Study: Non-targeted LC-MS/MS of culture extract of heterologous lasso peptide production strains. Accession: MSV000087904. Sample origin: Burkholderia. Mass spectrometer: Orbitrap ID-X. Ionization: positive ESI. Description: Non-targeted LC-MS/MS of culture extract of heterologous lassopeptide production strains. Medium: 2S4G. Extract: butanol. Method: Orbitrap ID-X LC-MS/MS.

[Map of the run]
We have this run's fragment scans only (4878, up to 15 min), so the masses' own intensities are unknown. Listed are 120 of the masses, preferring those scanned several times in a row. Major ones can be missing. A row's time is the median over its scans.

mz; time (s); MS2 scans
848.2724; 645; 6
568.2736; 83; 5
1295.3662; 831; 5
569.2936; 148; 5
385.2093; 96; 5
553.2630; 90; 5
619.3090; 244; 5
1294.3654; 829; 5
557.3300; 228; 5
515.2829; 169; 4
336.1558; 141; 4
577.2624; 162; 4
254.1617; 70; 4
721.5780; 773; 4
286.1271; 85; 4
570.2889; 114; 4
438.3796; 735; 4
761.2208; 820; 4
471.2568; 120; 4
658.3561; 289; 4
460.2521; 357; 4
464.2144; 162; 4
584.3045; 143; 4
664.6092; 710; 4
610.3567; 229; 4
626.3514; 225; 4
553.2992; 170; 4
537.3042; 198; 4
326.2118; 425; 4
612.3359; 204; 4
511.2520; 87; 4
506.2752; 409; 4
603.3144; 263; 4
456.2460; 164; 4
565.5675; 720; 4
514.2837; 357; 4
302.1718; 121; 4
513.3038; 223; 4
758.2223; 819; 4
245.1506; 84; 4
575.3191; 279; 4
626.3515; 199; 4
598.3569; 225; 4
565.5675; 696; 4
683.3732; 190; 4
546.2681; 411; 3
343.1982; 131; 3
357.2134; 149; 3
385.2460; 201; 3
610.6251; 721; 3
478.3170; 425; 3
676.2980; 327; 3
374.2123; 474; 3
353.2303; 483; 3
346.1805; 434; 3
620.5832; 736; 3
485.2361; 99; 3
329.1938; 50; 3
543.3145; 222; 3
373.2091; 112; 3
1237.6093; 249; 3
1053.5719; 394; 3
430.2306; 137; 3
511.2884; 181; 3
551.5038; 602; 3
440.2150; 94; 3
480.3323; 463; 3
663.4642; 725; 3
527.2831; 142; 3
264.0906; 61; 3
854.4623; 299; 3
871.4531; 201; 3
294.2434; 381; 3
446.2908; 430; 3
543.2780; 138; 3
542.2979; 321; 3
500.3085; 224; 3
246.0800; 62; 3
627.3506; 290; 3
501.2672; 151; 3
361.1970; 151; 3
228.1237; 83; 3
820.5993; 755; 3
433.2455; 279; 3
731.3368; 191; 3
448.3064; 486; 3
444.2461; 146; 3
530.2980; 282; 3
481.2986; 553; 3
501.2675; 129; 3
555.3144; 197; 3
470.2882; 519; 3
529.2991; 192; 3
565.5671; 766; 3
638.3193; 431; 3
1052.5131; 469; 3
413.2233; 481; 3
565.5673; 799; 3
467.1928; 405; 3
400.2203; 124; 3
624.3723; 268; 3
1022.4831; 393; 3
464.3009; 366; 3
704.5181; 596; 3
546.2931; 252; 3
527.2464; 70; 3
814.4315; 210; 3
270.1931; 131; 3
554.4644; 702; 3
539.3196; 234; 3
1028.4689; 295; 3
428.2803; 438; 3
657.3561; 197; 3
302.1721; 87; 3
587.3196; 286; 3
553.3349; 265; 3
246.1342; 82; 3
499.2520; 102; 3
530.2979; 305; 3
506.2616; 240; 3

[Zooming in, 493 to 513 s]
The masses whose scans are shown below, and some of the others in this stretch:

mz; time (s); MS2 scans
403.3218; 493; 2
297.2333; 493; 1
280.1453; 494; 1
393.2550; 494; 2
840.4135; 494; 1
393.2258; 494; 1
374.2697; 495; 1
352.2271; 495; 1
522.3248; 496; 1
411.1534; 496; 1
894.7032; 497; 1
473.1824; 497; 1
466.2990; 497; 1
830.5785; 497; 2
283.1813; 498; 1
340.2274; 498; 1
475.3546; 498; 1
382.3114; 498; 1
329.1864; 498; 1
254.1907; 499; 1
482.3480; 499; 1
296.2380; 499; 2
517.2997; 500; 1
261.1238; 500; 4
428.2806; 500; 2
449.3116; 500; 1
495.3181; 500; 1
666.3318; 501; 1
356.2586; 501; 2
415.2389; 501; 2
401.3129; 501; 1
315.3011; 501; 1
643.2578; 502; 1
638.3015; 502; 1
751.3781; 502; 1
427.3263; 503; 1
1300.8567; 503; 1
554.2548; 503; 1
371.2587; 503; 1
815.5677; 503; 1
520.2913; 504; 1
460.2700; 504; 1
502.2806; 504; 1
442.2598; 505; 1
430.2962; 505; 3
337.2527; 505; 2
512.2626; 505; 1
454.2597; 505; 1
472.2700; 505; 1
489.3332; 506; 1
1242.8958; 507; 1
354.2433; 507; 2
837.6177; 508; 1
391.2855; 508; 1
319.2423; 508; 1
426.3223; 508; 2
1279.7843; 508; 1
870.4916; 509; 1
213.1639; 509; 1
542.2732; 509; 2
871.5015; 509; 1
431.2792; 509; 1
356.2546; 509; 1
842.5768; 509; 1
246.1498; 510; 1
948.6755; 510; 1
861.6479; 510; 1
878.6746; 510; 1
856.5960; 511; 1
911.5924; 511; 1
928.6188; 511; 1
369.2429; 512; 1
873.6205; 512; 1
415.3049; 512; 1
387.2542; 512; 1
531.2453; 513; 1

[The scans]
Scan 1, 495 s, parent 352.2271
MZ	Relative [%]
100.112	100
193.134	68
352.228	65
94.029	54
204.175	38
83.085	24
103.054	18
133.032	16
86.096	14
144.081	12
Low-mass fragments fit 144.081 C10H10N+, 103.054 C8H7+, 100.112 C6H14N+, 94.029 C5H4NO+, 86.096 C5H12N+, 83.085 C6H11+.

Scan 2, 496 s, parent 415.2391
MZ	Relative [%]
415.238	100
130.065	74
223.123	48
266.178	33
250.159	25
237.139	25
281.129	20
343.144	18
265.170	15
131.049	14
Formula candidates: C27H31N2O2+, score 0.68. Top candidate: [M+H]+ of C27H30N2O2. Under C27H31N2O2+: peaks explained: 343.144 C22H19N2O2+, 281.129 C17H17N2O2+, 265.170 C18H21N2+, 250.159 C18H20N+, 237.139 C16H17N2+, 223.123 C15H15N2+, 131.049 C9H7O+, 130.065 C9H8N+.

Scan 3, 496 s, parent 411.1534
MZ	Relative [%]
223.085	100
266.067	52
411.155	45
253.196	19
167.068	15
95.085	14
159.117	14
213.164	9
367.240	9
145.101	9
Low-mass fragments fit 159.117 C12H15+, 145.101 C11H13+, 95.085 C7H11+.

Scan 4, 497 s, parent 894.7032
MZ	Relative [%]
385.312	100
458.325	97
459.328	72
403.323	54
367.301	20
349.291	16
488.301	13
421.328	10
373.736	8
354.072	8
Tentative composition C52H96NO10+. Another ion of the same compound would help confirm this. Estimated probability 0.88.
Annotated peaks:
m/z 488.301 C28H42NO6+
m/z 458.325 C28H44NO4+
m/z 403.323 C29H41N+•
m/z 385.312 C26H41O2+
m/z 367.301 C26H39O+

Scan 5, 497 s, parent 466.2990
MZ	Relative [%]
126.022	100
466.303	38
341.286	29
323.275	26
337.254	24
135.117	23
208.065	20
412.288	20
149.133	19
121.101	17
C26H45NO5S, seen as [M+H-H2O]+. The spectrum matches Taurolithocholic acid, CC(CCC(=O)NCCS(=O)(=O)O)C1CCC2C3CCC4CC(O)CCC4(C)C3CCC12C (MSI level 2). Class: Steroids and steroid derivatives.
Annotated peaks:
m/z 466.303 precursor
m/z 323.275 C24H35+
m/z 208.065 C7H14NO4S+ (*C(C)CCC(=O)NCCS(=O)(=O)O)
m/z 149.133 C11H17+
m/z 135.117 C10H15+
m/z 126.022 C2H8NO3S+
m/z 121.101 C9H13+

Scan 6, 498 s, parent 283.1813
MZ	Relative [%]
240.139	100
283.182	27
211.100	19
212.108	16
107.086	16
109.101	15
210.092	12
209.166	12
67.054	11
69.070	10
Tentative composition C18H23N2O+. Estimated probability 0.76.
Annotated peaks:
m/z 283.182 precursor
m/z 240.139 C16H18NO+ (loss of C2H5N)
m/z 212.108 C14H14NO+ (loss of C4H9N)
m/z 211.100 C14H13NO+•
m/z 210.092 C14H12NO+ (loss of C4H11N)
m/z 109.101 C8H13+
m/z 107.086 C8H11+
m/z 69.070 C5H9+
m/z 67.054 C5H7+

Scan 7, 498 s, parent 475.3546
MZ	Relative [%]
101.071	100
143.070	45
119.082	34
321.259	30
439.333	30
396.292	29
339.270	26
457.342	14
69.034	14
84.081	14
Ion formula C28H47N2O4+; adduct and structure open. Estimated probability 0.91. Class: Steroids and steroid derivatives.
Annotated peaks:
m/z 457.342 C28H45N2O3+ (loss of H2O)
m/z 439.333 C28H43N2O2+ (loss of 2 H2O)
m/z 143.070 C7H11O3+
m/z 119.082 C4H11N2O2+
m/z 101.071 C4H9N2O+
m/z 84.081 C5H10N+
m/z 69.034 C4H5O+

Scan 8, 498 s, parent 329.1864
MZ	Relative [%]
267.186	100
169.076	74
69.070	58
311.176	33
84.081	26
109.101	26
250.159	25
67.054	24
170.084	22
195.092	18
C19H25N2O3+; most likely C19H24N2O3 as [M+H]+. No structure assigned. Estimated probability 0.76.
Annotated peaks:
m/z 311.176 C19H23N2O2+ (loss of H2O)
m/z 267.186 C18H23N2+ (loss of CH2O3)
m/z 250.159 C18H20N+ (loss of CH5NO3)
m/z 195.092 C13H11N2+
m/z 170.084 C11H10N2+•
m/z 169.076 C11H9N2+
m/z 109.101 C8H13+
m/z 84.081 C5H10N+
m/z 69.070 C5H9+
m/z 67.054 C5H7+

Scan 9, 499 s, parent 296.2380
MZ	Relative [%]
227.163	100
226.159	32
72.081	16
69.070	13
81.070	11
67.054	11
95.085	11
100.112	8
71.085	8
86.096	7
Tentative composition C21H30N+. This scan alone may not settle the call. Much of the strong signal is not assigned to this ion.

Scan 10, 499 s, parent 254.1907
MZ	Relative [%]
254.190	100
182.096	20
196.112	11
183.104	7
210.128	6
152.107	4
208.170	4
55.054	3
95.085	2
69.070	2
Ion formula C18H24N+; adduct and structure open. Estimated probability 0.99.
Annotated peaks:
m/z 254.190 precursor
m/z 210.128 C15H16N+ (loss of C3H8)
m/z 196.112 C14H14N+ (loss of C4H10)
m/z 183.104 C13H13N+•
m/z 182.096 C13H12N+ (loss of C5H12)
m/z 95.085 C7H11+
m/z 69.070 C5H9+
m/z 55.054 C4H7+

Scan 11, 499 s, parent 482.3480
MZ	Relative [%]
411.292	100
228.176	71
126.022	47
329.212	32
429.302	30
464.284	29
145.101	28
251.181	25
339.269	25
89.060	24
Ion formula C27H48NO6+; adduct and structure open. Estimated probability 0.91. Class: Steroids and steroid derivatives.
Annotated peaks:
m/z 339.269 C24H35O+
m/z 251.181 C19H23+
m/z 228.176 C16H22N+
m/z 145.101 C11H13+

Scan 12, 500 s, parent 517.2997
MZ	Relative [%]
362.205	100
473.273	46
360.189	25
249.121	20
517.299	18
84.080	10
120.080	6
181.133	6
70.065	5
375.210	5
C25H42N4NaO6+; most likely C25H42N4O6 as [M+Na]+. No structure assigned. Estimated probability 0.94.
Annotated peaks:
m/z 517.299 precursor
m/z 473.273 C23H38N4NaO5+ (loss of C2H4O)
m/z 362.205 C17H29N3NaO4+
m/z 360.189 C17H27N3NaO4+
m/z 249.121 C11H18N2NaO3+
m/z 181.133 C10H17N2O+
m/z 120.080 C8H10N+
m/z 84.080 C5H10N+
m/z 70.065 C4H8N+

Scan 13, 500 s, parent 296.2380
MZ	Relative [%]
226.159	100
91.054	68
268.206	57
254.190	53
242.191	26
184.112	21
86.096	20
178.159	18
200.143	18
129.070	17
Tentative composition C21H30N+. Estimated probability 0.63.
Annotated peaks:
m/z 268.206 C19H26N+ (loss of C2H4)
m/z 254.190 C18H24N+ (loss of C3H6)
m/z 242.191 C17H24N+ (loss of C4H6)
m/z 226.159 C16H20N+ (loss of C5H10)
m/z 200.143 C14H18N+ (loss of C7H12)
m/z 184.112 C13H14N+
m/z 178.159 C12H20N+
m/z 129.070 C10H9+
m/z 91.054 C7H7+
m/z 86.096 C5H12N+

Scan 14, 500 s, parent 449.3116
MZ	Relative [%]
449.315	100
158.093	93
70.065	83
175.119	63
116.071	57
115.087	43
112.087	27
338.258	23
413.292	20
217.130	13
Tentative composition C24H41N4O4+. Estimated probability 0.51.
Annotated peaks:
m/z 449.315 precursor
m/z 413.292 C24H37N4O2+ (loss of 2 H2O)
m/z 338.258 C19H34N2O3+•
m/z 217.130 C8H17N4O3+
m/z 175.119 C6H15N4O2+
m/z 158.093 C6H12N3O2+
m/z 116.071 C5H10NO2+
m/z 115.087 C5H11N2O+
m/z 112.087 C5H10N3+
m/z 70.065 C4H8N+

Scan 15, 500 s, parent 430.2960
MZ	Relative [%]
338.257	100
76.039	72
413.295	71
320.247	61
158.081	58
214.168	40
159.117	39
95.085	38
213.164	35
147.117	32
Tentative composition C26H40NO4+. Estimated probability 0.86.
Annotated peaks:
m/z 213.164 C16H21+
m/z 159.117 C12H15+
m/z 158.081 C7H12NO3+
m/z 147.117 C11H15+
m/z 95.085 C7H11+
m/z 76.039 C2H6NO2+

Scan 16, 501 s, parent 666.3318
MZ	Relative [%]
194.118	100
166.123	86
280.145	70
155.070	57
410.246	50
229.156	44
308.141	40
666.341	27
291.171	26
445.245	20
Tentative composition C30H52NO15+. This scan alone may not settle the call. Estimated probability 0.88.
Annotated peaks:
m/z 666.341 precursor
m/z 445.245 C22H37O9+
m/z 308.141 C20H20O3+•
m/z 280.145 C19H20O2+•
m/z 194.118 C11H16NO2+
m/z 166.123 C10H16NO+
m/z 155.070 C8H11O3+

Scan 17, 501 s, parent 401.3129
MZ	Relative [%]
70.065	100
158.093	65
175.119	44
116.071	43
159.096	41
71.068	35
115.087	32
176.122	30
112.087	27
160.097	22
C20H41N4O4+; most likely C20H40N4O4 as [M+H]+. No structure assigned. Estimated probability 0.93. Class: Carboxylic acids and derivatives.
Annotated peaks:
m/z 175.119 C6H15N4O2+
m/z 158.093 C6H12N3O2+
m/z 116.071 C5H10NO2+
m/z 115.087 C5H11N2O+
m/z 112.087 C5H10N3+
m/z 70.065 C4H8N+

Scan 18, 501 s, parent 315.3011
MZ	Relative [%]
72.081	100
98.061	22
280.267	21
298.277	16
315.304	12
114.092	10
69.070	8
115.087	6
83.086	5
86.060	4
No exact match. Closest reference: 3-hydroxylauroyl putrescine, CCCCCCCCCC(O)CC(=O)NCCCCN ([M+H]+ 287.2693), shifted by +28.0313 (+C2H4). 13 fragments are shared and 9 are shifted. Ion C18H39N2O2+, neutral C18H38N2O2. Most simply C2H4 more (chain two carbons longer, or two methyls), position undetermined. The formula is firmer than the structure.
Annotated peaks:
m/z 315.304 precursor
m/z 115.087 C5H11N2O+
m/z 114.092 C6H12NO+
m/z 98.061 C5H8NO+
m/z 83.086 C6H11+
m/z 72.081 C4H10N+
m/z 69.070 C5H9+

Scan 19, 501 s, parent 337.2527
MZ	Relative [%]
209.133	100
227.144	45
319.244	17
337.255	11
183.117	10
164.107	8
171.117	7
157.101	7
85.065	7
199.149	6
Tentative composition C24H33O+. May be an in-source fragment. Estimated probability 0.84.
Annotated peaks:
m/z 337.255 precursor
m/z 227.144 C16H19O+
m/z 209.133 C16H17+
m/z 199.149 C15H19+
m/z 183.117 C14H15+
m/z 171.117 C13H15+
m/z 157.101 C12H13+
m/z 85.065 C5H9O+

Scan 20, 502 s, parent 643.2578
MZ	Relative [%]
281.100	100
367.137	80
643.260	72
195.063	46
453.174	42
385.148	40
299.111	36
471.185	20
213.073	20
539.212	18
[M+Na]+ of C28H44O15, probably CC(O)CC(=O)OC(C)CC(=O)OC(C)CC(=O)OC(C)CC(=O)OC(C)CC(=O)OC(C)CC(=O)OC(C)CC(=O)O. Estimated probability 0.80. Class: Carboxylic acids and derivatives.
Chance of each structure for C28H44O15 [M+Na]+:
CC(O)CC(=O)OC(C)CC(=O)OC(C)CC(=O)OC(C)CC(=O)OC(C)CC(=O)OC(C)CC(=O)OC(C)CC(=O)O, p=0.80
none of these, p=0.20
Annotated peaks:
m/z 643.260 precursor
m/z 367.137 C16H24NaO8+
m/z 299.111 C12H20NaO7+
m/z 281.100 C12H18NaO6+
m/z 213.073 C8H14NaO5+
m/z 195.063 C8H12NaO4+

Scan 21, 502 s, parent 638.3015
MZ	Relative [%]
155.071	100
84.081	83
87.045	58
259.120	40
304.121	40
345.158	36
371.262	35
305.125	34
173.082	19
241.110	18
Elutes with scan 20, and the two masses fit one molecule, C28H44O15, as [M+Na]+ there and [M+NH4]+ here. So this ion is probably C28H48NO15+.
Annotated peaks:
m/z 345.158 C19H23NO5+•
m/z 305.125 C16H19NO5+•
m/z 259.120 C15H17NO3+•
m/z 241.110 C15H15NO2+•
m/z 87.045 C4H7O2+

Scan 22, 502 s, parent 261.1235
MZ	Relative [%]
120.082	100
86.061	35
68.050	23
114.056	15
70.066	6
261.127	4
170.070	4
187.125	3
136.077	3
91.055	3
C14H17N2O3+; most likely C14H16N2O3 as [M+H]+. No structure assigned. Estimated probability 0.92. Class: Carboxylic acids and derivatives.
Annotated peaks:
m/z 261.127 precursor
m/z 120.082 C8H10N+
m/z 114.056 C5H8NO2+
m/z 86.061 C4H8NO+
m/z 70.066 C4H8N+
m/z 68.050 C4H6N+

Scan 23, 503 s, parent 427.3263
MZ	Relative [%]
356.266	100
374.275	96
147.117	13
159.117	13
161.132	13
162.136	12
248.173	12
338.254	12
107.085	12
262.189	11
Ion formula C24H44NO5+; adduct and structure open. What was isolated is the M+1 isotope of that ion.

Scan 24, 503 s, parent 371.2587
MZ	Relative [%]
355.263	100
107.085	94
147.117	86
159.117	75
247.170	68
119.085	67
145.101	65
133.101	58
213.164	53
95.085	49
Ion formula C24H35O3+; adduct and structure open. Estimated probability 1.00. Class: Steroids and steroid derivatives.
Annotated peaks:
m/z 247.170 C16H23O2+
m/z 213.164 C16H21+
m/z 159.117 C12H15+
m/z 147.117 C11H15+
m/z 145.101 C11H13+
m/z 133.101 C10H13+
m/z 119.085 C9H11+
m/z 107.085 C8H11+
m/z 95.085 C7H11+

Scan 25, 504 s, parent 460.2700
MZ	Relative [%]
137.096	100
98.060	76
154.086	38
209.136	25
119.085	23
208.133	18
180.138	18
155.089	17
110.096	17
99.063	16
Ion formula C26H38NO6+; adduct and structure open. Estimated probability 1.00.
Annotated peaks:
m/z 208.133 C12H18NO2+
m/z 180.138 C11H18NO+
m/z 154.086 C8H12NO2+
m/z 137.096 C9H13O+
m/z 119.085 C9H11+
m/z 110.096 C7H12N+
m/z 98.060 C5H8NO+

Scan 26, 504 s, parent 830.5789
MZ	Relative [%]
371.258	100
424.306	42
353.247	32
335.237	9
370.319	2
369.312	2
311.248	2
[2M+NH4]+ of C24H38O5; probably 3-Dehydrocholic acid, CC(CCC(=O)O)C1CCC2C3C(O)CC4CC(=O)CCC4(C)C3CC(O)C12C or a near isomer. Another ion of the same compound would help confirm this. Estimated probability 0.70.
Annotated peaks:
m/z 424.306 C24H42NO5+
m/z 371.258 C24H35O3+
m/z 353.247 C24H33O2+
m/z 335.237 C24H31O+

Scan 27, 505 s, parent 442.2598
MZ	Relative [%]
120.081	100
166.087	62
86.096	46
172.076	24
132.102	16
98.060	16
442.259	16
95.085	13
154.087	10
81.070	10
Tentative composition C26H36NO5+. Estimated probability 0.80.
Annotated peaks:
m/z 442.259 precursor
m/z 172.076 C11H10NO+
m/z 166.087 C9H12NO2+
m/z 154.087 C8H12NO2+
m/z 132.102 C6H14NO2+
m/z 120.081 C8H10N+
m/z 98.060 C5H8NO+
m/z 95.085 C7H11+
m/z 86.096 C5H12N+
m/z 81.070 C6H9+

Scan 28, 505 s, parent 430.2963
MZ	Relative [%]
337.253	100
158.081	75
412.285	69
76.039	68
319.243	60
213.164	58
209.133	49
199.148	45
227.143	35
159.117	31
glycocholic acid, C26H43NO6, [M+H-2H2O]+, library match (level 2). SMILES C1(C(C)CCC(O)=NCC(=O)O)CCC2C3C(O)CC4CC(O)CCC4(C)C3CC(O)C12C.
Annotated peaks:
m/z 412.285 C26H38NO3+ (loss of H2O)
m/z 337.253 C24H33O+ (loss of C2H7NO3)
m/z 319.243 C24H31+
m/z 227.143 C16H19O+
m/z 213.164 C16H21+
m/z 209.133 C16H17+
m/z 199.148 C15H19+
m/z 159.117 C12H15+
m/z 158.081 C7H12NO3+ (*C(C)CCC(O)=NCC(=O)O)
m/z 76.039 C2H6NO2+

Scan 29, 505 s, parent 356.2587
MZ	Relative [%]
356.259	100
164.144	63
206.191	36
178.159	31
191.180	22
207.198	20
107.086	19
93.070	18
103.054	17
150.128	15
Ion formula C23H34NO2+; adduct and structure open. Estimated probability 0.99.
Annotated peaks:
m/z 356.259 precursor
m/z 206.191 C14H24N+
m/z 191.180 C14H23+
m/z 178.159 C12H20N+
m/z 164.144 C11H18N+
m/z 150.128 C10H16N+
m/z 107.086 C8H11+
m/z 103.054 C8H7+
m/z 93.070 C7H9+

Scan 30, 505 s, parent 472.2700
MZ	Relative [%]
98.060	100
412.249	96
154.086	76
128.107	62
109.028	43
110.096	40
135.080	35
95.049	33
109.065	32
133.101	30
Ion formula C27H38NO6+; adduct and structure open. Estimated probability 1.00.
Chance of each structure:
CC(=O)OC(C)C=CC(=O)NC1CC(C)C(CC=C(C)C=CC2OC(C)(O)CC3(CO3)C2O)OC1C as [M+H-2H2O]+, p=0.09
C=C1CC2(CO2)C(O)C(C=CC(C)=CCC2OC(C)C(NC(=O)C=CC(C)OC(C)=O)CC2C)O1 as [M+H-H2O]+, p=0.08
none of these, p=0.83
Annotated peaks:
m/z 412.249 C25H34NO4+ (loss of C2H4O2)
m/z 154.086 C8H12NO2+
m/z 135.080 C9H11O+
m/z 133.101 C10H13+
m/z 128.107 C7H14NO+
m/z 110.096 C7H12N+
m/z 109.065 C7H9O+
m/z 109.028 C6H5O2+
m/z 98.060 C5H8NO+
m/z 95.049 C6H7O+

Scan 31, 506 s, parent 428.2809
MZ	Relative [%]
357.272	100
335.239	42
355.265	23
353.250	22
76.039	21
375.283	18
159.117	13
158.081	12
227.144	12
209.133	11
Tentative composition C26H38NO4+. This scan alone may not settle the call.

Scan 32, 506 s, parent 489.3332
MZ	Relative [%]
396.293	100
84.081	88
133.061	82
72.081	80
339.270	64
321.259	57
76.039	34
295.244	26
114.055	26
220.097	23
Ion formula C28H45N2O5+; adduct and structure open. Estimated probability 1.00. Class: Steroids and steroid derivatives.
Annotated peaks:
m/z 339.270 C24H35O+
m/z 220.097 C12H14NO3+
m/z 133.061 C4H9N2O3+
m/z 114.055 C5H8NO2+
m/z 84.081 C5H10N+
m/z 76.039 C2H6NO2+
m/z 72.081 C4H10N+

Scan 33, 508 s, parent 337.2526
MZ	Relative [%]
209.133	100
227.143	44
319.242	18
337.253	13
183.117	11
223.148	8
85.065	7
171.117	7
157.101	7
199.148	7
Tentative composition C24H33O+. May be an in-source fragment. Estimated probability 0.84.
Annotated peaks:
m/z 337.253 precursor
m/z 319.242 C24H31+ (loss of H2O)
m/z 227.143 C16H19O+
m/z 223.148 C17H19+
m/z 209.133 C16H17+
m/z 199.148 C15H19+
m/z 183.117 C14H15+
m/z 171.117 C13H15+
m/z 157.101 C12H13+
m/z 85.065 C5H9O+

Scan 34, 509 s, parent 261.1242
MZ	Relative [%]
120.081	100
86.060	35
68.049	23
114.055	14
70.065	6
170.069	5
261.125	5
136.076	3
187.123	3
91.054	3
[M+H]+ of C14H16N2O3. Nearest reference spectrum cyclo(Phe-4-Hyp), O=C1NC(Cc2ccccc2)C(=O)N2CC(O)CC12; the fit is partial, so an isomer is as likely. Could also be cyclo(-L-Phe-D-6-Hyp) (O=C1C(Cc2ccccc2)NC(=O)C2(O)CCCN12). Belongs to Carboxylic acids and derivatives.
Annotated peaks:
m/z 261.125 precursor
m/z 187.123 C12H15N2+ (loss of C2H2O3)
m/z 120.081 C8H10N+
m/z 114.055 C5H8NO2+
m/z 91.054 C7H7+
m/z 86.060 C4H8NO+
m/z 70.065 C4H8N+
m/z 68.049 C4H6N+

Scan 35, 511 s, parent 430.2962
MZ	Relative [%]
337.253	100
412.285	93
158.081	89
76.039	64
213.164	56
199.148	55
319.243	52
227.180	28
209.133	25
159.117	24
Ion formula C26H40NO4+; adduct and structure open. Estimated probability 1.00. Class: Steroids and steroid derivatives.
Annotated peaks:
m/z 412.285 C26H38NO3+ (loss of H2O)
m/z 337.253 C24H33O+ (loss of C2H7NO3)
m/z 319.243 C24H31+
m/z 227.180 C17H23+
m/z 213.164 C16H21+
m/z 209.133 C16H17+
m/z 199.148 C15H19+
m/z 159.117 C12H15+
m/z 158.081 C7H12NO3+
m/z 76.039 C2H6NO2+

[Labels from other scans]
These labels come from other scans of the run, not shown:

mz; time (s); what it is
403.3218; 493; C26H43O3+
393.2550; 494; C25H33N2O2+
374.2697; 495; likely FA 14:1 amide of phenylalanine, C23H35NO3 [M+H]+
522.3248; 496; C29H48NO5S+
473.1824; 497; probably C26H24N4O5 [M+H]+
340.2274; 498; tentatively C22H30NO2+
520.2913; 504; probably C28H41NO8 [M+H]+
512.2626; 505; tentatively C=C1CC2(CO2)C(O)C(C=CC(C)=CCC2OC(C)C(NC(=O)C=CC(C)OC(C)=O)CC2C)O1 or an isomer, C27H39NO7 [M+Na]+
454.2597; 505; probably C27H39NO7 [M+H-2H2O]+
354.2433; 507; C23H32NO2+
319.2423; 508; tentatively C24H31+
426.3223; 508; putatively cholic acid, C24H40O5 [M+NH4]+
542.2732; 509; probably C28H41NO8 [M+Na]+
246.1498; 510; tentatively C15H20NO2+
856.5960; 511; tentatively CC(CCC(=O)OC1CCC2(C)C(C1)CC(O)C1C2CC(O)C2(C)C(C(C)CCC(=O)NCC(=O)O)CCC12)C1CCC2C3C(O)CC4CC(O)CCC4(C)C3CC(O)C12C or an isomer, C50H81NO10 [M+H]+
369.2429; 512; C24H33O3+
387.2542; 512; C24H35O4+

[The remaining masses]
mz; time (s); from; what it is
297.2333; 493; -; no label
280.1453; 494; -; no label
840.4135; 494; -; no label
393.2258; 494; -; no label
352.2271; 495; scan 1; no label
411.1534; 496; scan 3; no label
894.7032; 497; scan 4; tentatively C52H96NO10+
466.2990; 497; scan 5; putatively Taurolithocholic acid, C26H45NO5S [M+H-H2O]+
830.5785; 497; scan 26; likely 3-Dehydrocholic acid or an isomer, C24H38O5 [2M+NH4]+
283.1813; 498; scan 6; tentatively C18H23N2O+
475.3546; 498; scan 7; C28H47N2O4+
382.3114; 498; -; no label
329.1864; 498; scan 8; probably C19H24N2O3 [M+H]+
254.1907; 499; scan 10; C18H24N+
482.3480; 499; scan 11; C27H48NO6+
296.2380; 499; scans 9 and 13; tentatively C21H30N+ (the spectrum may be mixed)
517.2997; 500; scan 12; probably C25H42N4O6 [M+Na]+
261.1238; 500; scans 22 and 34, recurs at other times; tentatively cyclo(Phe-4-Hyp) or an isomer, C14H16N2O3 [M+H]+ (perhaps background, or a peak's tail)
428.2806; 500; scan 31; tentatively C26H38NO4+
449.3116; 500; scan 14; tentatively C24H41N4O4+
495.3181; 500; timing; probably [M+H]+ of the molecule that gives 517.2997 (C25H42N4O6)
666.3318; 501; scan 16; tentatively C30H52NO15+
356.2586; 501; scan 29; C23H34NO2+
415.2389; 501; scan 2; no label
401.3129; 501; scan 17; probably C20H40N4O4 [M+H]+
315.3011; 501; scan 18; probably C18H38N2O2 [M+H]+
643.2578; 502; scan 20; likely CC(O)CC(=O)OC(C)CC(=O)OC(C)CC(=O)OC(C)CC(=O)OC(C)CC(=O)OC(C)CC(=O)OC(C)CC(=O)O, C28H44O15 [M+Na]+, usually a lab contaminant
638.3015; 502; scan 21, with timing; probably [M+NH4]+ of the molecule that gives 643.2578 (C28H44O15), usually a lab contaminant
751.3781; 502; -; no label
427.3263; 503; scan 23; perhaps an isotope peak of C24H44NO5+
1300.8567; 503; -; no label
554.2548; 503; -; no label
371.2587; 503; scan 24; C24H35O3+
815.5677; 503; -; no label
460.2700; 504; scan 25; C26H38NO6+
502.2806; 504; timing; probably [M+H-H2O]+ of the molecule that gives 520.2913 (C28H41NO8)
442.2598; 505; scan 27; tentatively C26H36NO5+
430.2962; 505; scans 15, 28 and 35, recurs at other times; putatively glycocholic acid, C26H43NO6 [M+H-2H2O]+ (perhaps background, or a peak's tail)
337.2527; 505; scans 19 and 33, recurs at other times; tentatively C24H33O+ (perhaps background, or a peak's tail)
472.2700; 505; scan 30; C27H38NO6+
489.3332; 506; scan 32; C28H45N2O5+
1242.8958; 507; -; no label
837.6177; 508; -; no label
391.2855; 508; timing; probably [M+H-H2O]+ of the molecule that gives 426.3223 (putatively cholic acid)
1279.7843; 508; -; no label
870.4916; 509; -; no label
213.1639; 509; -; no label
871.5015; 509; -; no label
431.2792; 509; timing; probably [M+Na]+ of the molecule that gives 426.3223 (putatively cholic acid)
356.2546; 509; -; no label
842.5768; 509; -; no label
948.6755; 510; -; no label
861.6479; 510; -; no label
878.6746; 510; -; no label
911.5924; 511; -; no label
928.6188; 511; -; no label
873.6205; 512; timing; probably [M+NH4]+ of the molecule that gives 856.5960 (C50H81NO10)
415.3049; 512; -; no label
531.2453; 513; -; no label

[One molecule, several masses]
- At 500 s, 2 masses probably come from one molecule, C25H42N4O6: 517.2997 [M+Na]+ and 495.3181 [M+H]+.
- At 502 s, 2 masses probably come from one molecule, likely CC(O)CC(=O)OC(C)CC(=O)OC(C)CC(=O)OC(C)CC(=O)OC(C)CC(=O)OC(C)CC(=O)OC(C)CC(=O)O (C28H44O15), usually a lab contaminant: 643.2578 [M+Na]+ and 638.3015 [M+NH4]+.
- At 504 s, 2 masses probably come from one molecule, C28H41NO8: 520.2913 [M+H]+ and 502.2806 [M+H-H2O]+.
- At 508 s, 3 masses probably come from one molecule, putatively cholic acid (C24H40O5): 426.3223 [M+NH4]+, 431.2792 [M+Na]+ and 391.2855 [M+H-H2O]+.
- At 511 s, 2 masses probably come from one molecule, tentatively CC(CCC(=O)OC1CCC2(C)C(C1)CC(O)C1C2CC(O)C2(C)C(C(C)CCC(=O)NCC(=O)O)CCC12)C1CCC2C3C(O)CC4CC(O)CCC4(C)C3CC(O)C12C or an isomer (C50H81NO10): 856.5960 [M+H]+ and 873.6205 [M+NH4]+.